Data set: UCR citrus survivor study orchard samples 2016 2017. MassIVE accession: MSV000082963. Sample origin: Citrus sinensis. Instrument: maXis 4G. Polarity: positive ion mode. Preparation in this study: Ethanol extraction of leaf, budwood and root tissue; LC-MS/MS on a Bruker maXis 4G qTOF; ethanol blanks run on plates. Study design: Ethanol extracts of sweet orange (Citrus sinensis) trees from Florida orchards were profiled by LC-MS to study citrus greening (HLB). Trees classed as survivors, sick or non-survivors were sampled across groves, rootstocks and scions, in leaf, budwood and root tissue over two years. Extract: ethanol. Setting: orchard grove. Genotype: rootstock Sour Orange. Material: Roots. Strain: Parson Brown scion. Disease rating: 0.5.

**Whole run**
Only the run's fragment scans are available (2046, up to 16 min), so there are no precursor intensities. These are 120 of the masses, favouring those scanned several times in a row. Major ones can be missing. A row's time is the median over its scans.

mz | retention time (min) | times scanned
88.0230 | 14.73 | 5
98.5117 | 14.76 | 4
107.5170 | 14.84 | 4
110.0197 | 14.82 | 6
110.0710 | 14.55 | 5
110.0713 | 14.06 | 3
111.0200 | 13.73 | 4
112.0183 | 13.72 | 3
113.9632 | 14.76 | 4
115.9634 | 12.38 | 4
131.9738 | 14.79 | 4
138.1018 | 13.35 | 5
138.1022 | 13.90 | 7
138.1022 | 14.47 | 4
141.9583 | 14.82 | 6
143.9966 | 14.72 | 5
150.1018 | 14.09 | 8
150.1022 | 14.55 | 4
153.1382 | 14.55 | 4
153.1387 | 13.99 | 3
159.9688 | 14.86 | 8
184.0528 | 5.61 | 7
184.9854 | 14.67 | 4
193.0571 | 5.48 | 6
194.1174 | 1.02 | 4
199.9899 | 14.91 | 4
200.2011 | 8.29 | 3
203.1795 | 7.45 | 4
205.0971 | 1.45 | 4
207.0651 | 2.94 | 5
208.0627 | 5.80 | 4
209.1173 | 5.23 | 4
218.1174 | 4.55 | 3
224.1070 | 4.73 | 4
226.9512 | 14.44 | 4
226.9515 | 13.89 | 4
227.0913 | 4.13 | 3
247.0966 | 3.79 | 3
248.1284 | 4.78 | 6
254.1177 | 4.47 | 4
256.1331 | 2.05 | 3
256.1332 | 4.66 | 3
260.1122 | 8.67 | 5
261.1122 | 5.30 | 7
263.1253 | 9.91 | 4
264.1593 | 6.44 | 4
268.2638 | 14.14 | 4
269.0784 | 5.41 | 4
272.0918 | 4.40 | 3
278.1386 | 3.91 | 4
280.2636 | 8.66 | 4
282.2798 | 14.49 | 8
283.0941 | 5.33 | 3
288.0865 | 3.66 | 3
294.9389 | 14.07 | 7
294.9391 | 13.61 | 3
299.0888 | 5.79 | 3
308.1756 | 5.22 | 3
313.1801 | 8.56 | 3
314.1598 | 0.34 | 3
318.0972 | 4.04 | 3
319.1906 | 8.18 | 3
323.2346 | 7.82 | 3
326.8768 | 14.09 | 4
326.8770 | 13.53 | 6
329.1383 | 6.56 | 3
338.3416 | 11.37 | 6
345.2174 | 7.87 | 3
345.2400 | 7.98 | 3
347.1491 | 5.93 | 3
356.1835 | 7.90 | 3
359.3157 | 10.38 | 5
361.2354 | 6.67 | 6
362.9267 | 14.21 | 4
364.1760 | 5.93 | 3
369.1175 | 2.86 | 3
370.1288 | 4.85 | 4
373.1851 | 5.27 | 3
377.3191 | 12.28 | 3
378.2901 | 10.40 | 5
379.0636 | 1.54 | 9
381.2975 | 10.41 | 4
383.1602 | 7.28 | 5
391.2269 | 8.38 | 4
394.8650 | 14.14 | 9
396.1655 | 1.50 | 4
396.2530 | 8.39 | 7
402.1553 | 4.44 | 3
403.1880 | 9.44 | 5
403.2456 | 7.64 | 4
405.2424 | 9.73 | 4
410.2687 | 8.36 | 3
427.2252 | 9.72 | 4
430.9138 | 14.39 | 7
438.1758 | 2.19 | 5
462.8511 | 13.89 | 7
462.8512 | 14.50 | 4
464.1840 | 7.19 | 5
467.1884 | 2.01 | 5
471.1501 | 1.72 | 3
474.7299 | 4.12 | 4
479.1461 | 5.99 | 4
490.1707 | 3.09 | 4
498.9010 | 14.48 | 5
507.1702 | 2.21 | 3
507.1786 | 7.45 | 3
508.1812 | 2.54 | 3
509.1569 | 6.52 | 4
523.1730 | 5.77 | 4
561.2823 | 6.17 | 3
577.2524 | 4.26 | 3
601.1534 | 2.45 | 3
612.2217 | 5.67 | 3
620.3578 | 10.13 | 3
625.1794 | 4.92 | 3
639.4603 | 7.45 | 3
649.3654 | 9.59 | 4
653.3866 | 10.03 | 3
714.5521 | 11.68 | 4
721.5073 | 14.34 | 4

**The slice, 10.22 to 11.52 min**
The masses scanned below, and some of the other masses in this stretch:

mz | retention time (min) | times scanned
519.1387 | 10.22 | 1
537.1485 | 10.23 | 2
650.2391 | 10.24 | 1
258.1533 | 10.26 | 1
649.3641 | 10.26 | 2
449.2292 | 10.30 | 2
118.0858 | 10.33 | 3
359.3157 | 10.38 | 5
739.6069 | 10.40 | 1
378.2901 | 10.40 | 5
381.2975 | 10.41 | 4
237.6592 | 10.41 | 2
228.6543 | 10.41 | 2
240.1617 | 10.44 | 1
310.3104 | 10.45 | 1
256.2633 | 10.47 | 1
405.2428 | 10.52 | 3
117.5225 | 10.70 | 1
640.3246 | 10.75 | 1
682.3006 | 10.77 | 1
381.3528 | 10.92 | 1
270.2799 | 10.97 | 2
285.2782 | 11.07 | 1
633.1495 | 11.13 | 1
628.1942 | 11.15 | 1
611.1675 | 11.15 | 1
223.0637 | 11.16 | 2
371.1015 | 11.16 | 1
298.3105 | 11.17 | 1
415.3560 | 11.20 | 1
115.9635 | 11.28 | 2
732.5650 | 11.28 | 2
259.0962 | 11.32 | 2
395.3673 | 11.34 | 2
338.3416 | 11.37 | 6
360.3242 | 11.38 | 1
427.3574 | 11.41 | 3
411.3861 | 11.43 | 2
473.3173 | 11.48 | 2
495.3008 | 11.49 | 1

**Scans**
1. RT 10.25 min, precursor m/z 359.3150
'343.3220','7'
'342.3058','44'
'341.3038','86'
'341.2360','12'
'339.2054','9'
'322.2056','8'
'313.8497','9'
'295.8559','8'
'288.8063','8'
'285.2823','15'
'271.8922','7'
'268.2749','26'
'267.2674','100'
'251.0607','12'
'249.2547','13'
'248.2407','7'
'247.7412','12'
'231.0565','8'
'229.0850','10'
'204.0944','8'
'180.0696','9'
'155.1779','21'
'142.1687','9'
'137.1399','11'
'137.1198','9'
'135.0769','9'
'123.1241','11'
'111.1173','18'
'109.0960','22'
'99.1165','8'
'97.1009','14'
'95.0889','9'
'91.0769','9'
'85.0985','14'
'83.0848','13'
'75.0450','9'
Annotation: Ion C21H43O4+, likely [M+H]+ of C21H42O4; structure open. Confidence 0.83. Likely class: Glycerolipids.
Peak formulas, by exact mass:
  m/z 75.0450 C3H7O2+
  m/z 83.0848 C6H11+
  m/z 97.1009 C7H13+
  m/z 99.1165 C7H15+
  m/z 111.1173 C8H15+
  m/z 155.1779 C11H23+
  m/z 267.2674 C18H35O+ (C3H8O3 lost)
  m/z 341.3038 C21H41O3+ (H2O lost)

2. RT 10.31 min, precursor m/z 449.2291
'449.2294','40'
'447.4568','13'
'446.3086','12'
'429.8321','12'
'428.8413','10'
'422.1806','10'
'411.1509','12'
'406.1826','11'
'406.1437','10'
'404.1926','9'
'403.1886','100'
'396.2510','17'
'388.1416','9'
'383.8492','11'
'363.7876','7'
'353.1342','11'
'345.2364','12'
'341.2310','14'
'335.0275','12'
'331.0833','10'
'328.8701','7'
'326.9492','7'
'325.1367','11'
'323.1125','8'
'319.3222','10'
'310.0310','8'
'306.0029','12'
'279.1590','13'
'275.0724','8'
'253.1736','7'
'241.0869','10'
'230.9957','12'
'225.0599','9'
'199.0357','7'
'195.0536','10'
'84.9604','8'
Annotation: Ion formula probably C26H34NaO5+. This scan alone may not settle the call. Much of the strong signal is not assigned to this ion.

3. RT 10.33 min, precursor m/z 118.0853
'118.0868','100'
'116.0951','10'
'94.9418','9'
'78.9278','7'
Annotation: Composition C5H12NO2+; not identified further. This scan alone may not settle the call.

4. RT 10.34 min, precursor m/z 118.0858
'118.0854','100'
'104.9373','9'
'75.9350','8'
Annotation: Ion formula probably C5H12NO2+. This scan alone may not settle the call.

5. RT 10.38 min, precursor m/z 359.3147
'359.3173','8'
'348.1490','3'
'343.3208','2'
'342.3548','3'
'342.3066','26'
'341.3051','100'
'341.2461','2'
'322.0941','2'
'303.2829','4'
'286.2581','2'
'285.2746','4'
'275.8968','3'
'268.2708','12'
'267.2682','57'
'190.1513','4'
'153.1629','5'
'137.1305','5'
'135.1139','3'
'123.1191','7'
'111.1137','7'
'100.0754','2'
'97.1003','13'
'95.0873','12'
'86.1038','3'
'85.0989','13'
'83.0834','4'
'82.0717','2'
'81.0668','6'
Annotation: Likely the lipid MG 18:0 (C21H42O4, [M+H]+). This scan alone may not settle the call. Confidence 0.87.
Peak formulas, by exact mass:
  m/z 97.1003 C7H13+
  m/z 153.1629 C11H21+
  m/z 267.2682 C18H35O+ (C3H8O3 lost)
  m/z 341.3051 C21H41O3+ (H2O lost)
  m/z 359.3173 precursor

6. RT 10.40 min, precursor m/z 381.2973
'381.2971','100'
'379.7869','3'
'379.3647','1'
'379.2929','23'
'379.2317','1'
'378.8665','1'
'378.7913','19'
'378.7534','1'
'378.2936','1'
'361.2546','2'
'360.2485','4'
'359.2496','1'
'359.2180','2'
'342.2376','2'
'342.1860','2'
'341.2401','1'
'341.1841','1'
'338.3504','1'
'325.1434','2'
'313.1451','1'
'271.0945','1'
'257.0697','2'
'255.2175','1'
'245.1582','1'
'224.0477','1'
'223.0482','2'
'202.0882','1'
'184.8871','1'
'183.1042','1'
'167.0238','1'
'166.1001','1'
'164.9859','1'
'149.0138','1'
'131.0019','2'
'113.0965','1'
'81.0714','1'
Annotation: Comes out with scan 5, and together they fit one molecule, C21H42O4, as [M+H]+ there and [M+Na]+ here. That would make the ion C21H42NaO4+.

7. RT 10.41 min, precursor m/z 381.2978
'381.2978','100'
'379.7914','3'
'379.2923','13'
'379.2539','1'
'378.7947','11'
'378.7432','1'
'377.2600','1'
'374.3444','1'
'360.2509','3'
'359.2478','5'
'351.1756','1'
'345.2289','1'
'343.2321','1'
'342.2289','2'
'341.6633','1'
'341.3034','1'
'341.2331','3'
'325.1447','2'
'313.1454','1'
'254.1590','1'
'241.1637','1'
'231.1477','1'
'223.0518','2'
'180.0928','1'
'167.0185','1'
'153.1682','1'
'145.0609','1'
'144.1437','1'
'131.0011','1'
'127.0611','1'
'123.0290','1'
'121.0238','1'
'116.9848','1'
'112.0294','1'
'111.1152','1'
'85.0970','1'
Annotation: Comes out with scan 5, and the two masses fit one molecule, C21H42O4, as [M+H]+ there and [M+Na]+ here. That would make the ion C21H42NaO4+.

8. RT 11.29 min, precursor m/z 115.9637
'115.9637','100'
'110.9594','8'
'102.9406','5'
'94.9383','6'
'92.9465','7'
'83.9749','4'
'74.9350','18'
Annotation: Reads as inorganic or metal-containing ion. Confidence 0.80.

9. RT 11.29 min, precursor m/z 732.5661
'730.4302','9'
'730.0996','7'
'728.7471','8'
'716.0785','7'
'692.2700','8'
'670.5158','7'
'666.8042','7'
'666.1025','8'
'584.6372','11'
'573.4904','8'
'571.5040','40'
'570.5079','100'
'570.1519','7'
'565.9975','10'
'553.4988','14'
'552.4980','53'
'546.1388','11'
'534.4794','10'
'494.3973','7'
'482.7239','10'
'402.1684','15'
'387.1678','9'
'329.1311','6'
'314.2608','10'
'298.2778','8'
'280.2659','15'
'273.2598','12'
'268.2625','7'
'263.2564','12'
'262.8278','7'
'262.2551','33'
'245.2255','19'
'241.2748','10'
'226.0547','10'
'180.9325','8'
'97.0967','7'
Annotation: Likely the lipid HexCer 34:1;O4 (C40H77NO10, [M+H]+). Confidence 0.75.
Peak formulas, by exact mass:
  m/z 226.0547 C6H12NO8+
  m/z 245.2255 C18H29+
  m/z 268.2625 C17H34NO+
  m/z 552.4980 C34H66NO4+
  m/z 570.5079 C34H68NO5+
  m/z 571.5040 C38H67O3+
  m/z 573.4904 C37H65O4+

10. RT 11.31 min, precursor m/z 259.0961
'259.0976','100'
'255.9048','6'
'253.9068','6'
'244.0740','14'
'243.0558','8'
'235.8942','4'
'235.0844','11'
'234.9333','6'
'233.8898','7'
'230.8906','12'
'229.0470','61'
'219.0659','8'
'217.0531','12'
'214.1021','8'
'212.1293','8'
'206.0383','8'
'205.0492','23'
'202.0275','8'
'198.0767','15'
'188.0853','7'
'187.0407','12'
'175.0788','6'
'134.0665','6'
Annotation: Ion C15H15O4+, likely [M+H]+ of C15H14O4; structure open.

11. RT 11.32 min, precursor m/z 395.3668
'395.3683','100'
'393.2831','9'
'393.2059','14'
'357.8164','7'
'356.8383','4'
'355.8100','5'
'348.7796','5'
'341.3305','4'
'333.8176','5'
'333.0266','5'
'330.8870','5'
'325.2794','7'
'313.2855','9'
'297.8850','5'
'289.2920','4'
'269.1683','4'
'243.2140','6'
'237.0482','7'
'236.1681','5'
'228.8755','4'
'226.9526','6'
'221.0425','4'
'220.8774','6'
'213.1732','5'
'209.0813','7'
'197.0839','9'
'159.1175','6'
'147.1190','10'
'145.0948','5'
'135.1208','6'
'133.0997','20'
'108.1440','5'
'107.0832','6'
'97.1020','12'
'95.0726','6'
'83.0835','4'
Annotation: Ion formula probably C29H47+. This scan alone may not settle the call.

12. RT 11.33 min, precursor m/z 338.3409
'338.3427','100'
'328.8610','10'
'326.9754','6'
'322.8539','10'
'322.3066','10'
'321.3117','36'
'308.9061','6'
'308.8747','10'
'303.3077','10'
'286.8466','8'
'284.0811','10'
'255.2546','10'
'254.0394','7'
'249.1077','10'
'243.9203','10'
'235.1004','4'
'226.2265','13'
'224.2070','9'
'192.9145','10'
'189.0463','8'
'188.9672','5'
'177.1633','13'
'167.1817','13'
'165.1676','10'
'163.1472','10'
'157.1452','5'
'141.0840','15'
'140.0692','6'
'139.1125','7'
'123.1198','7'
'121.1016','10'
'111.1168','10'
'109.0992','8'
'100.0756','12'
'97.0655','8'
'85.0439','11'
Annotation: Ion formula probably C22H44NO+.

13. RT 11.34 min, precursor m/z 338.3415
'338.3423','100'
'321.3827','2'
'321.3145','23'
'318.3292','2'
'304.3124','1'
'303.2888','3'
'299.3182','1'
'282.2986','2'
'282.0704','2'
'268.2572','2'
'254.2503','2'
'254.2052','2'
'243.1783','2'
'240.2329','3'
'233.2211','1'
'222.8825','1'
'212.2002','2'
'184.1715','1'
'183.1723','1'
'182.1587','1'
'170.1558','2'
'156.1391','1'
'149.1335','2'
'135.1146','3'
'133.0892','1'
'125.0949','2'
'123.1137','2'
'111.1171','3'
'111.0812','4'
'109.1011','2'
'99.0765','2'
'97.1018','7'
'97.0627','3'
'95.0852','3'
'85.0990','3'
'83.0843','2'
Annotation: Ion C22H44NO+, likely [M+H]+ of C22H43NO; structure open. Confidence 0.84.
Peak formulas, by exact mass:
  m/z 83.0843 C6H11+
  m/z 95.0852 C7H11+
  m/z 97.1018 C7H13+
  m/z 109.1011 C8H13+
  m/z 111.0812 C7H11O+
  m/z 111.1171 C8H15+
  m/z 125.0949 C8H13O+
  m/z 149.1335 C11H17+
  m/z 156.1391 C9H18NO+
  m/z 212.2002 C13H26NO+
  m/z 240.2329 C15H30NO+ (C7H14 lost)
  m/z 321.3145 C22H41O+ (NH3 lost)
  m/z 338.3423 precursor

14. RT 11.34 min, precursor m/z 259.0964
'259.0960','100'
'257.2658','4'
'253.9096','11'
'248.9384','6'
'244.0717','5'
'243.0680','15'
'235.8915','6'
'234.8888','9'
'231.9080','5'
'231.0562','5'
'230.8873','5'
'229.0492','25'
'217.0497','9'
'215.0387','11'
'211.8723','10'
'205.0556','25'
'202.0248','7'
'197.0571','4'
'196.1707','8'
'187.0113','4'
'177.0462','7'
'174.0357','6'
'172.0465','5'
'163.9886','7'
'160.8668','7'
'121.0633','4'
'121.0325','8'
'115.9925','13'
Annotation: Ion formula probably C15H15O4+.

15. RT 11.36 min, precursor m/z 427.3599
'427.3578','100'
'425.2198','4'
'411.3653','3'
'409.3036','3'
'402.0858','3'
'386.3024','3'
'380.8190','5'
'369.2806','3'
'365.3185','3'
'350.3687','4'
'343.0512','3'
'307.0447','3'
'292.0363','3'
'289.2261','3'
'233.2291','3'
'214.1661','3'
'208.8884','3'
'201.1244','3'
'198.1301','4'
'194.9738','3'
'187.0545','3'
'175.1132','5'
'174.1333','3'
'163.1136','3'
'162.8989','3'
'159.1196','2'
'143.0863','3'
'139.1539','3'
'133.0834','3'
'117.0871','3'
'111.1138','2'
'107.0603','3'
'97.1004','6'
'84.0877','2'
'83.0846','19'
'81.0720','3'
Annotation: Ion formula probably C29H47O2+. This scan alone may not settle the call.

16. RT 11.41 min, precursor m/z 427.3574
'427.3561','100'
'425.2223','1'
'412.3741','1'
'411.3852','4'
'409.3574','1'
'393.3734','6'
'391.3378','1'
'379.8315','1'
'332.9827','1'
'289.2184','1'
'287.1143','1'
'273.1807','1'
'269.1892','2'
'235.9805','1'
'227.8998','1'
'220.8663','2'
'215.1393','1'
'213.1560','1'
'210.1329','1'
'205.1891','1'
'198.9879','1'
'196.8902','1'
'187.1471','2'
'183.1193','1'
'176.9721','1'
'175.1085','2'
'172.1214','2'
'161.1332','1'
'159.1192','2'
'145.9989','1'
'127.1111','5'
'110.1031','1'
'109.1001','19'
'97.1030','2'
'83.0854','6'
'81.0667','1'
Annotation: Ion formula probably C29H47O2+. Confidence 0.64.
Chance of each structure for C29H46O2 [M+H]+:
  CC(CC=CC(C)(C)O)C1CCC2C3C=CC45OCC3(CCC12C)C4CCCC5(C)C 7%
  CC(C)=CCCC(CO)C1CCC2C3CC=C4C(C)(C)C(=O)CCC4(C)C3CCC12C 6%
  CC(C)CCCC(C)C1CCC2(C)C3=C(CCC12C)C1(C)CCC(=O)C(C)C1CC3=O 6%
  not listed 81%
Peak formulas, by exact mass:
  m/z 83.0854 C6H11+
  m/z 109.1001 C8H13+
  m/z 127.1111 C8H15O+
  m/z 161.1332 C12H17+
  m/z 187.1471 C14H19+
  m/z 269.1892 C19H25O+
  m/z 289.2184 C19H29O2+
  m/z 391.3378 C29H43+ (2 H2O lost)
  m/z 427.3561 precursor

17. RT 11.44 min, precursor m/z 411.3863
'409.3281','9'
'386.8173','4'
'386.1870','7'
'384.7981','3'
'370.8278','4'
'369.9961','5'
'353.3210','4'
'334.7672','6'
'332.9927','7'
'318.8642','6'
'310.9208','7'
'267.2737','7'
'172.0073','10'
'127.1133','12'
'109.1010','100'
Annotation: Ion C26H51O3+, likely [M+H]+ of C26H50O3; structure open. This scan alone may not settle the call. Confidence 0.73.
Peak formulas, by exact mass:
  m/z 109.1010 C8H13+

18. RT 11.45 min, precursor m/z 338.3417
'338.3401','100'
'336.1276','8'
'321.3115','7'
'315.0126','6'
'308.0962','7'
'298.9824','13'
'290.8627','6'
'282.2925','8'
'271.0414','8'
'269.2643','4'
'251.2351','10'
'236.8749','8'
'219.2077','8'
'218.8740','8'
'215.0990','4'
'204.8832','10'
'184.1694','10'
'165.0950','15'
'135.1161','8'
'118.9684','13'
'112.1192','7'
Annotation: Ion formula probably C22H44NO+. This scan alone may not settle the call.

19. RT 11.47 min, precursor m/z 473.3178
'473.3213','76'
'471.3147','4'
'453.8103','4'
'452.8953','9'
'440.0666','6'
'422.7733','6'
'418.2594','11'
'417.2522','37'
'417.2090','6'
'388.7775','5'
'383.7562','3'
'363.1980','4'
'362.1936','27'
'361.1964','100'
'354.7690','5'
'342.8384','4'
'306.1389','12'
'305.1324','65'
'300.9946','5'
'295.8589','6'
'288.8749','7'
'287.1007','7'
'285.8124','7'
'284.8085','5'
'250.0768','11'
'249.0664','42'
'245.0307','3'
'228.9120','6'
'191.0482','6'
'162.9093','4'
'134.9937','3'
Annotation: Ion C29H46O3P+, likely [M+H]+ of C29H45O3P; structure open.

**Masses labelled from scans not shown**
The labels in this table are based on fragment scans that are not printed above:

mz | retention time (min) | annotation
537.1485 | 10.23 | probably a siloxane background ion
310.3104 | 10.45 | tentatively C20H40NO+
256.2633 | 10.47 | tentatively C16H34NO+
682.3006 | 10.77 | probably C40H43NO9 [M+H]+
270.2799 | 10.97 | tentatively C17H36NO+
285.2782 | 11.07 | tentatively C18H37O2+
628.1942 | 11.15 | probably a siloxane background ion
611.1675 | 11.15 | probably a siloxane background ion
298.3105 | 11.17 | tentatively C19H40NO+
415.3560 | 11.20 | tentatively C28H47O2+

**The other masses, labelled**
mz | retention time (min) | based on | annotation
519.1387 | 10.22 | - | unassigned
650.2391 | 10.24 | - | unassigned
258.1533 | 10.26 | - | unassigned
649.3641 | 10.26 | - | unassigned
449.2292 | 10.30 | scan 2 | tentatively C26H34NaO5+ (the spectrum may be mixed)
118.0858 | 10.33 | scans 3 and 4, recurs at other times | probably C5H12NO2+ (perhaps background, or a peak's tail)
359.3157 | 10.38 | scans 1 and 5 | likely MG 18:0, C21H42O4 [M+H]+
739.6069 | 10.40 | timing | probably [2M+Na]+ of the molecule that gives 359.3157 (likely MG 18:0)
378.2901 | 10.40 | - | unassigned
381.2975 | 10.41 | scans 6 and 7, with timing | probably [M+Na]+ of the molecule that gives 359.3157 (likely MG 18:0)
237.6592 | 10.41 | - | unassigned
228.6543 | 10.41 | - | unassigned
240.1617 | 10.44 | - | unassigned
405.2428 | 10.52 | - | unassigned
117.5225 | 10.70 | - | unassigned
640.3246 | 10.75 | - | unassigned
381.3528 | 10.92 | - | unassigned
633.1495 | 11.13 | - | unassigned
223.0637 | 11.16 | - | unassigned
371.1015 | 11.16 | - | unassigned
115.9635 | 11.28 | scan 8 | probably an inorganic or metal-containing ion
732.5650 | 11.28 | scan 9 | likely HexCer 34:1;O4, C40H77NO10 [M+H]+
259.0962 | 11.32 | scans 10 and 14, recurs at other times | probably C15H14O4 [M+H]+ (perhaps background, or a peak's tail)
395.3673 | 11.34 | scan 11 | tentatively C29H47+
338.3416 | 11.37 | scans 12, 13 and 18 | probably C22H43NO [M+H]+
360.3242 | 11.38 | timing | probably [M+Na]+ of the molecule that gives 338.3416 (C22H43NO)
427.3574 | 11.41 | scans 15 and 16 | tentatively C29H47O2+
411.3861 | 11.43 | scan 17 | probably C26H50O3 [M+H]+
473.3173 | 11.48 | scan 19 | probably C29H45O3P [M+H]+
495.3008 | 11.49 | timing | probably [M+Na]+ of the molecule that gives 473.3173 (C29H45O3P)

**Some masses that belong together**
- At 10.38 min, 3 masses probably come from one molecule, likely MG 18:0 (C21H42O4): 359.3157 [M+H]+, 381.2975 [M+Na]+ and 739.6069 [2M+Na]+.
- At 11.37 min, 2 masses probably come from one molecule, C22H43NO: 338.3416 [M+H]+ and 360.3242 [M+Na]+.
- At 11.48 min, 2 masses probably come from one molecule, C29H45O3P: 473.3173 [M+H]+ and 495.3008 [M+Na]+.